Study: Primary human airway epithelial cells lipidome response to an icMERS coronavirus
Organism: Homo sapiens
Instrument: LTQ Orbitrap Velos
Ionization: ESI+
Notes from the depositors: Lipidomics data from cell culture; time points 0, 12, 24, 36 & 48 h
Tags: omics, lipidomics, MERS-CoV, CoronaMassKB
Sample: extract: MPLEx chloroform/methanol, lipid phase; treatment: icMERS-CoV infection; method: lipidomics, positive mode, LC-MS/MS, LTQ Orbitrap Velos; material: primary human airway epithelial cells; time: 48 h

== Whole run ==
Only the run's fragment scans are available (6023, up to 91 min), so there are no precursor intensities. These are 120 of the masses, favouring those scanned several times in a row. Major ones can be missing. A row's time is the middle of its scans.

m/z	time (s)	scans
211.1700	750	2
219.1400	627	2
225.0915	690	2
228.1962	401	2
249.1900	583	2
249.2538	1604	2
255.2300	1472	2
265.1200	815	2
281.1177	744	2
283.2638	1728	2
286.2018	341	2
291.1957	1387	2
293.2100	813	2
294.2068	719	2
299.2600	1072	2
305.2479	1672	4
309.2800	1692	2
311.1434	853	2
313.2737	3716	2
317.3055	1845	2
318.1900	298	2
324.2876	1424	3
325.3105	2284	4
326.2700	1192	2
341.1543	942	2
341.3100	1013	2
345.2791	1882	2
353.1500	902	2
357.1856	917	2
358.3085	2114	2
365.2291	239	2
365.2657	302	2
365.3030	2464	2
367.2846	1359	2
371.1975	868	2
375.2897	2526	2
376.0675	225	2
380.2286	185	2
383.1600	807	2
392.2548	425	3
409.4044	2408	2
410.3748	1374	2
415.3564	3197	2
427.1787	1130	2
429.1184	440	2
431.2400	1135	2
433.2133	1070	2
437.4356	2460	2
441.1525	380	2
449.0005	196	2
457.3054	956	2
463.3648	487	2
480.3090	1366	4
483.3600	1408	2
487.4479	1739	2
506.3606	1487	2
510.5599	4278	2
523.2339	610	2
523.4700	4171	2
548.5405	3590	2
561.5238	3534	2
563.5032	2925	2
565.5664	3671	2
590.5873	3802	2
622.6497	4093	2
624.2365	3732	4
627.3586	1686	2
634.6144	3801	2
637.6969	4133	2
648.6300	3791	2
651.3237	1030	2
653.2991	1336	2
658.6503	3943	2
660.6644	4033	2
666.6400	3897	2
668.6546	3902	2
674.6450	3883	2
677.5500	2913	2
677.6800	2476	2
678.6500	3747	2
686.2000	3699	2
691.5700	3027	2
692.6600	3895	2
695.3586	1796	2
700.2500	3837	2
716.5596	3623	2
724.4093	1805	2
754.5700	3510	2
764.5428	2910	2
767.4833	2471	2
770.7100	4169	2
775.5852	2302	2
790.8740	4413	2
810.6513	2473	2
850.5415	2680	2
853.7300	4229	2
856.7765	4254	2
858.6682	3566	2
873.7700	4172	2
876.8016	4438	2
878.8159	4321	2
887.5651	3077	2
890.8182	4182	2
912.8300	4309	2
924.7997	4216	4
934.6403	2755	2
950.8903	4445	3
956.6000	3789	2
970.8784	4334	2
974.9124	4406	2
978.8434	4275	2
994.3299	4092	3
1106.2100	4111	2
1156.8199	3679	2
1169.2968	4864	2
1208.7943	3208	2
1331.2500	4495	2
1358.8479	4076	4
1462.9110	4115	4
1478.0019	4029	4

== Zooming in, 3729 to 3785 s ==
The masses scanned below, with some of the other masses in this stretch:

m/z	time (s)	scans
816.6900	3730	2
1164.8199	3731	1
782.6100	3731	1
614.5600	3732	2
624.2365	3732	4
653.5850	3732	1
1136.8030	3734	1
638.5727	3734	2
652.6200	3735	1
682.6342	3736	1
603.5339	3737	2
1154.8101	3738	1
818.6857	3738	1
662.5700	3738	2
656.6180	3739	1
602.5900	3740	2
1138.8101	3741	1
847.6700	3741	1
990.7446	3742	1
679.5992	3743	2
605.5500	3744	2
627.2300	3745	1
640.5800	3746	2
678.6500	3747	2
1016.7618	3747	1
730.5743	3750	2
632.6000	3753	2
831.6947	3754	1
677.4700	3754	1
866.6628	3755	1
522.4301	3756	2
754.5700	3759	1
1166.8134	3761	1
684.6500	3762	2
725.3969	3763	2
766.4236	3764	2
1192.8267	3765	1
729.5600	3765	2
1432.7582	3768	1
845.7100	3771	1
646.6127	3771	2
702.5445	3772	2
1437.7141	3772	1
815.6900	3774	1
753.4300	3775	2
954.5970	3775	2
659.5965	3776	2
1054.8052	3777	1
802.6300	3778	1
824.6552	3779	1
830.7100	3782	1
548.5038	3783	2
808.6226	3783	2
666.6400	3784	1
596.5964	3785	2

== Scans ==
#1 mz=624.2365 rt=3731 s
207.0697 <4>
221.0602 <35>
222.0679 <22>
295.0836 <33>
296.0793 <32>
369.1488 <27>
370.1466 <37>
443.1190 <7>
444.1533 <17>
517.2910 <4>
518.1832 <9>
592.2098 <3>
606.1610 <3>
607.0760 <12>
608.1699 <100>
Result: Reads as siloxane background ion. A better scan would help confirm this.

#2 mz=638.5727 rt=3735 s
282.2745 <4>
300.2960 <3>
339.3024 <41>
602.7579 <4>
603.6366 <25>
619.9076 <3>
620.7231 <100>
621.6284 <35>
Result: Ion formula C39H76NO5+; adduct and structure open. A better scan would help confirm this. Much of the strong signal is not assigned to this ion.

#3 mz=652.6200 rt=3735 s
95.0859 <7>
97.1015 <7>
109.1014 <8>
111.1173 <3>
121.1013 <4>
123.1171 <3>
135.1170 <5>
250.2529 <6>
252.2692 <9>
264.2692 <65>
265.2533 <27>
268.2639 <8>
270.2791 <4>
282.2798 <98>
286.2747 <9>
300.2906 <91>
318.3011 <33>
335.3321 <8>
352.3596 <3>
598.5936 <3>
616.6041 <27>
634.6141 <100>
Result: Tentatively the lipid Cer 41:1;O3 (C41H81NO4, [M+H]+).
Peak assignments:
- 95.0859 C7H11+
- 97.1015 C7H13+
- 109.1014 C8H13+
- 121.1013 C9H13+
- 135.1170 C10H15+
- 250.2529 C17H32N+
- 252.2692 C17H34N+
- 264.2692 C18H34N+
- 265.2533 C18H33O+
- 268.2639 C17H34NO+
- 282.2798 C18H36NO+
- 286.2747 C17H36NO2+
- 300.2906 C18H38NO2+
- 318.3011 C18H40NO3+
- 335.3321 C23H43O+
- 616.6041 C41H78NO2+
- 634.6141 C41H80NO3+

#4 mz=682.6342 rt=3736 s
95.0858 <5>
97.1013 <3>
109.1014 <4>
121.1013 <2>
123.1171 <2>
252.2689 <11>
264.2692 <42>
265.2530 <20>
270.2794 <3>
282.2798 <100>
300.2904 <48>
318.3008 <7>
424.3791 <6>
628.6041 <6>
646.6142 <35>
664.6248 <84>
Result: Tentatively the lipid Cer 42:1;O4 (C42H83NO5, [M+H]+).
Peak assignments:
- 95.0858 C7H11+
- 252.2689 C17H34N+
- 264.2692 C18H34N+
- 265.2530 C18H33O+
- 282.2798 C18H36NO+
- 300.2904 C18H38NO2+
- 318.3008 C18H40NO3+
- 424.3791 C26H50NO3+
- 628.6041 C42H78NO2+
- 646.6142 C42H80NO3+
- 664.6248 C42H82NO4+

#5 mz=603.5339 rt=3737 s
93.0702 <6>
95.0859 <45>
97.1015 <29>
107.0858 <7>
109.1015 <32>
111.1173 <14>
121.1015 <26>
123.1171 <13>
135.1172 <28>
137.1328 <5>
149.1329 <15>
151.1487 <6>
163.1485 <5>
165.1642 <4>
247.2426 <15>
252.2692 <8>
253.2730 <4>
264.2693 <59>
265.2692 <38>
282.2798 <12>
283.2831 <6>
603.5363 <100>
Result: Tentative composition C39H71O4+. A better scan would help confirm this.
Peak assignments:
- 93.0702 C7H9+
- 95.0859 C7H11+
- 97.1015 C7H13+
- 107.0858 C8H11+
- 109.1015 C8H13+
- 111.1173 C8H15+
- 121.1015 C9H13+
- 123.1171 C9H15+
- 135.1172 C10H15+
- 137.1328 C10H17+
- 149.1329 C11H17+
- 151.1487 C11H19+
- 163.1485 C12H19+
- 165.1642 C12H21+
- 247.2426 C18H31+
- 603.5363 C39H71O4+ (precursor)

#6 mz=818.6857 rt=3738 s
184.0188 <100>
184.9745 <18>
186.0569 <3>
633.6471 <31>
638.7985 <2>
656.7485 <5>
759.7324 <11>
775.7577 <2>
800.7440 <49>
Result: Tentative composition C50H92NO7+. A better scan would help confirm this. Much of the strong signal is not assigned to this ion.

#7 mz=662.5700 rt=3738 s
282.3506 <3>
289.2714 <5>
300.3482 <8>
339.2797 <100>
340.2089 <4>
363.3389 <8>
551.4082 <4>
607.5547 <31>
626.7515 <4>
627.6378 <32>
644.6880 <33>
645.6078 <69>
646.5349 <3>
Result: Tentative composition C41H76NO5+. A better scan would help confirm this.

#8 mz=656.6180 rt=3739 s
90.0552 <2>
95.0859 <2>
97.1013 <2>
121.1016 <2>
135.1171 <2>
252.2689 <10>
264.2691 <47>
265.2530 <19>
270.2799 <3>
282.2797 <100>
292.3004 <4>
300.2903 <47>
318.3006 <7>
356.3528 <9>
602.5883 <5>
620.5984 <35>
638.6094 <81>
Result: Tentatively the lipid Cer 40:0;O4 (C40H81NO5, [M+H]+).
Peak assignments:
- 252.2689 C17H34N+
- 264.2691 C18H34N+
- 265.2530 C18H33O+
- 282.2797 C18H36NO+
- 292.3004 C20H38N+
- 300.2903 C18H38NO2+
- 318.3006 C18H40NO3+
- 356.3528 C22H46NO2+
- 602.5883 C40H76NO2+
- 620.5984 C40H78NO3+
- 638.6094 C40H80NO4+

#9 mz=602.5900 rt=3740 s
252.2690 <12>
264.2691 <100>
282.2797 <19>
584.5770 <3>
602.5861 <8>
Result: The fragments point to ceramide: Cer 18:1;O2/22:1, C40H77NO3, [M+H-H2O]+. Double-bond positions are not determined.
Peak assignments:
- 252.2690 C17H34N+
- 264.2691 C18H34N+
- 282.2797 C18H36NO+
- 602.5861 C40H76NO2+ (precursor)

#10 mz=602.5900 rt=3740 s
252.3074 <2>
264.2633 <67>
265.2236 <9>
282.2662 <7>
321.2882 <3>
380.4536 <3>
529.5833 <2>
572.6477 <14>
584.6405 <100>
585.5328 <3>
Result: Ion formula C40H76NO2+; adduct and structure open. A better scan would help confirm this. Much of the strong signal is not assigned to this ion.

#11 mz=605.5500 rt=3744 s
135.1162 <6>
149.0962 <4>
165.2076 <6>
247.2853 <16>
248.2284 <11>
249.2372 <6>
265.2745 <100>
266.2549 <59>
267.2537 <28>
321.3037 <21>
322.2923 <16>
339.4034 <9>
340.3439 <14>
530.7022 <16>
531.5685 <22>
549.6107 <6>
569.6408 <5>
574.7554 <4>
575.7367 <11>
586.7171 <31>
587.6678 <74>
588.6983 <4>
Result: Ion formula C39H73O4+; adduct and structure open. A better scan would help confirm this.

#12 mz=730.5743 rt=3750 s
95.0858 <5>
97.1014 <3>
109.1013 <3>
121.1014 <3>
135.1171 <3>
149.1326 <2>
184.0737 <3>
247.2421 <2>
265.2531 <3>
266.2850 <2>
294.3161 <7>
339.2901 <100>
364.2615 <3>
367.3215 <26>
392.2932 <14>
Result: Ion formula C41H81NO7P+; adduct and structure open. Likely class: Glycerophospholipids.
Peak assignments:
- 95.0858 C7H11+
- 294.3161 C20H40N+
- 339.2901 C21H39O3+
- 367.3215 C23H43O3+
- 392.2932 C20H43NO4P+

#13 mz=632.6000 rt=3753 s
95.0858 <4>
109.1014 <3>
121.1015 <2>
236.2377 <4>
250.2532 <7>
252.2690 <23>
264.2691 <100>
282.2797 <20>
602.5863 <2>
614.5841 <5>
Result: Cer 18:1;O2/23:2, C41H77NO3, [M+H]+; ceramide by its class-specific fragments.
Peak assignments:
- 95.0858 C7H11+
- 236.2377 C16H30N+
- 250.2532 C17H32N+
- 252.2690 C17H34N+
- 264.2691 C18H34N+
- 282.2797 C18H36NO+

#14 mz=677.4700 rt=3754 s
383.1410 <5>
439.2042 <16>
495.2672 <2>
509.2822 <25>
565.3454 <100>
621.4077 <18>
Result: Tentative composition C43H66O4P+.
Peak assignments:
- 383.1410 C22H24O4P+
- 439.2042 C26H32O4P+
- 509.2822 C31H42O4P+
- 565.3454 C35H50O4P+
- 621.4077 C39H58O4P+

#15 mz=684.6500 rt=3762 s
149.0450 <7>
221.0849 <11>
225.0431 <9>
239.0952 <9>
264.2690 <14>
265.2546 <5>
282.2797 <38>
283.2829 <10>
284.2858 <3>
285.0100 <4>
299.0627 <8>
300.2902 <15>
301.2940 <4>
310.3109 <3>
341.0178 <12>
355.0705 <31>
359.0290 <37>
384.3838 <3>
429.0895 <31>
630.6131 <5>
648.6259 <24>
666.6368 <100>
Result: Tentative composition C42H86NO5+.

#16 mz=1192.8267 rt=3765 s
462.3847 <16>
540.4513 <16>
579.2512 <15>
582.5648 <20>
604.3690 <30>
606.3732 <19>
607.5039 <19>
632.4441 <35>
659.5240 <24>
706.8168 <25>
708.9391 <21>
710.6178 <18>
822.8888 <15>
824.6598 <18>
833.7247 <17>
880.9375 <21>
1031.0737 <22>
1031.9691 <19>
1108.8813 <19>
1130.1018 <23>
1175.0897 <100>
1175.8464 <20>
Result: Tentative composition C60H110N11O13+.

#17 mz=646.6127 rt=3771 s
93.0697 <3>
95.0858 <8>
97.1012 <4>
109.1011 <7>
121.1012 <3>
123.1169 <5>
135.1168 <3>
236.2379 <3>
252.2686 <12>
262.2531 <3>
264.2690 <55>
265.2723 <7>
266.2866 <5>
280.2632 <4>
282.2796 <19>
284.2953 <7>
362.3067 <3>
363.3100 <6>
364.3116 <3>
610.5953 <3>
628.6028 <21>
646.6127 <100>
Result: Cer 18:1;O2/24:2, C42H79NO3, [M+H]+; ceramide by its class-specific fragments.
Peak assignments:
- 93.0697 C7H9+
- 95.0858 C7H11+
- 97.1012 C7H13+
- 109.1011 C8H13+
- 121.1012 C9H13+
- 123.1169 C9H15+
- 135.1168 C10H15+
- 236.2379 C16H30N+
- 252.2686 C17H34N+
- 262.2531 C18H32N+
- 264.2690 C18H34N+
- 280.2632 C18H34NO+
- 282.2796 C18H36NO+
- 284.2953 C18H38NO+
- 362.3067 C23H40NO2+
- 610.5953 C42H76NO+
- 628.6028 C42H78NO2+
- 646.6127 C42H80NO3+ (precursor)

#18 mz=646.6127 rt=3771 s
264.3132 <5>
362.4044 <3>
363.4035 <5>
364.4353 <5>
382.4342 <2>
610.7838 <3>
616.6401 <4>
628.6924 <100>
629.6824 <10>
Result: Reads as inorganic or metal-containing ion.

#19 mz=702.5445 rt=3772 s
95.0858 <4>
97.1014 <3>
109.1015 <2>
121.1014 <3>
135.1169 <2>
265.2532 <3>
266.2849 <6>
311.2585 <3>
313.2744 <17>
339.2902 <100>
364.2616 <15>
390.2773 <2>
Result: C39H77NO7P+; most likely C39H76NO7P as [M+H]+. No structure assigned. Likely class: Glycerophospholipids.
Peak assignments:
- 266.2849 C18H36N+
- 313.2744 C19H37O3+
- 339.2902 C21H39O3+
- 364.2616 C18H39NO4P+

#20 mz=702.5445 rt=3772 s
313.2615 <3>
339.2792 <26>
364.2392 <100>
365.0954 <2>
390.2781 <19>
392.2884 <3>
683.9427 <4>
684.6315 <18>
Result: Likely the lipid PE O-34:2 (C39H76NO7P, [M+H]+).
Peak assignments:
- 390.2781 C20H41NO4P+

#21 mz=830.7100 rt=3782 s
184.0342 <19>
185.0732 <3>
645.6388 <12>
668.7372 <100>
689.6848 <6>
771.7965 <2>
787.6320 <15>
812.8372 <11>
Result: Tentative composition C47H97N3O6P+. Another ion of the same compound would help confirm this.

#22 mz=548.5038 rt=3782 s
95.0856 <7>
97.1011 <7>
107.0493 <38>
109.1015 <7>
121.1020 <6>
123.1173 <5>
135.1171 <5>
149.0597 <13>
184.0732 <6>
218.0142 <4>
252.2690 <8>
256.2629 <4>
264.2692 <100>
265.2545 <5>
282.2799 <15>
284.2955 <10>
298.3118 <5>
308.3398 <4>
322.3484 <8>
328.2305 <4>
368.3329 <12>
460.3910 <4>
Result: [M+H]+ of Cer 18:1;O2/17:2, C35H65NO3 (rule-based lipid annotation).
Peak assignments:
- 95.0856 C7H11+
- 97.1011 C7H13+
- 107.0493 C7H7O+
- 109.1015 C8H13+
- 121.1020 C9H13+
- 123.1173 C9H15+
- 135.1171 C10H15+
- 149.0597 C9H9O2+
- 252.2690 C17H34N+
- 256.2629 C16H34NO+
- 264.2692 C18H34N+
- 265.2545 C18H33O+
- 282.2799 C18H36NO+
- 284.2955 C18H38NO+
- 298.3118 C19H40NO+
- 322.3484 C22H44N+

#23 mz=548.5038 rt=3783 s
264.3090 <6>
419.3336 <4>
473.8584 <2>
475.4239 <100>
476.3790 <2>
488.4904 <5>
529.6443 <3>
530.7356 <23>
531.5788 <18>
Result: Tentative composition C35H66NO3+. A better scan would help confirm this. Much of the strong signal is not assigned to this ion.

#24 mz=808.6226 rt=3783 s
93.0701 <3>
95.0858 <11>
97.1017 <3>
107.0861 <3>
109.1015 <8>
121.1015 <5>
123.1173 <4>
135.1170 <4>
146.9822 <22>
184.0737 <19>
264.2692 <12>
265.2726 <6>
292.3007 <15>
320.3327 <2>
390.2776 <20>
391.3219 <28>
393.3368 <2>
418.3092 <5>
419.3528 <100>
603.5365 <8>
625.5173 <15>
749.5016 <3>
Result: Ion formula C47H87NO7P+; adduct and structure open. Likely class: Glycerophospholipids.
Peak assignments:
- 95.0858 C7H11+
- 109.1015 C8H13+
- 121.1015 C9H13+
- 123.1173 C9H15+
- 135.1170 C10H15+
- 184.0737 C5H15NO4P+
- 264.2692 C18H34N+
- 292.3007 C20H38N+
- 390.2776 C20H41NO4P+
- 391.3219 C25H43O3+
- 419.3528 C27H47O3+
- 603.5365 C39H71O4+

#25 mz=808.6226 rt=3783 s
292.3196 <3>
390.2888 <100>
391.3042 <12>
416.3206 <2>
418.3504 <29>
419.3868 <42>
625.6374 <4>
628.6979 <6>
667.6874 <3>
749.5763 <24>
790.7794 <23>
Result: Tentative composition C47H87NO7P+.
Peak assignments:
- 419.3868 C28H51O2+
- 749.5763 C44H80NO6P+•

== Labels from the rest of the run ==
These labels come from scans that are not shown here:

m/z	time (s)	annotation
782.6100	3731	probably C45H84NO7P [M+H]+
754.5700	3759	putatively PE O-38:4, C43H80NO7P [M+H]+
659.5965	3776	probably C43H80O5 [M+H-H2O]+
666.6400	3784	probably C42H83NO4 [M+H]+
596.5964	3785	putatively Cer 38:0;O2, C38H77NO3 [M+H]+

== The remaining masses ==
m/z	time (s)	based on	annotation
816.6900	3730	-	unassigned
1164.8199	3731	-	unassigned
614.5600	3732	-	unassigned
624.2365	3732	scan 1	probably a siloxane background ion
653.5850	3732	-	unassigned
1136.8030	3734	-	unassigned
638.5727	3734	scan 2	probably C39H76NO5+ (the spectrum may be mixed)
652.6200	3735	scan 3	tentatively Cer 41:1;O3, C41H81NO4 [M+H]+
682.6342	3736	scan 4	tentatively Cer 42:1;O4, C42H83NO5 [M+H]+
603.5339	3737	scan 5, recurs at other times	tentatively C39H71O4+ (perhaps background, or a peak's tail)
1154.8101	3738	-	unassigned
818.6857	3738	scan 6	tentatively C50H92NO7+ (the spectrum may be mixed)
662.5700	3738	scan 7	tentatively C41H76NO5+
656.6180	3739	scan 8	tentatively Cer 40:0;O4, C40H81NO5 [M+H]+
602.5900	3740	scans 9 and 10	Cer 18:1;O2/22:1, C40H77NO3 [M+H-H2O]+
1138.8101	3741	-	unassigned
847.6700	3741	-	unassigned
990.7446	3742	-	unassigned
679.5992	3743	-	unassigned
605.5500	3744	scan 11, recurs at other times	probably C39H73O4+ (perhaps background, or a peak's tail)
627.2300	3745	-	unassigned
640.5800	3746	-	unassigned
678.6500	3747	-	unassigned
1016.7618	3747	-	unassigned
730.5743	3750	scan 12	C41H81NO7P+
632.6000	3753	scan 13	Cer 18:1;O2/23:2, C41H77NO3 [M+H]+
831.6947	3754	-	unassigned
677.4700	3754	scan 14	tentatively C43H66O4P+
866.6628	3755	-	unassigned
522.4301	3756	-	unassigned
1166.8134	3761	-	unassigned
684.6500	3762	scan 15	tentatively C42H86NO5+
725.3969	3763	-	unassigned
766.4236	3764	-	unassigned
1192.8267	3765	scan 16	tentatively C60H110N11O13+
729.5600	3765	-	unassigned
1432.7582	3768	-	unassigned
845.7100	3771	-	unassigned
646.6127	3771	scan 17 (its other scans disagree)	Cer 18:1;O2/24:2, C42H79NO3 [M+H]+
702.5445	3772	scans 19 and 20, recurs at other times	likely PE O-34:2, C39H76NO7P [M+H]+ (perhaps background, or a peak's tail)
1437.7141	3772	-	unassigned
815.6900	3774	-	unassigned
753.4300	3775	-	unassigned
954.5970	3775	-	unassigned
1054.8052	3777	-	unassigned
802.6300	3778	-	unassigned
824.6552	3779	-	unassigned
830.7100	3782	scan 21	tentatively C47H97N3O6P+
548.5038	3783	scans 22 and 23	Cer 18:1;O2/17:2, C35H65NO3 [M+H]+
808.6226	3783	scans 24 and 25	C47H87NO7P+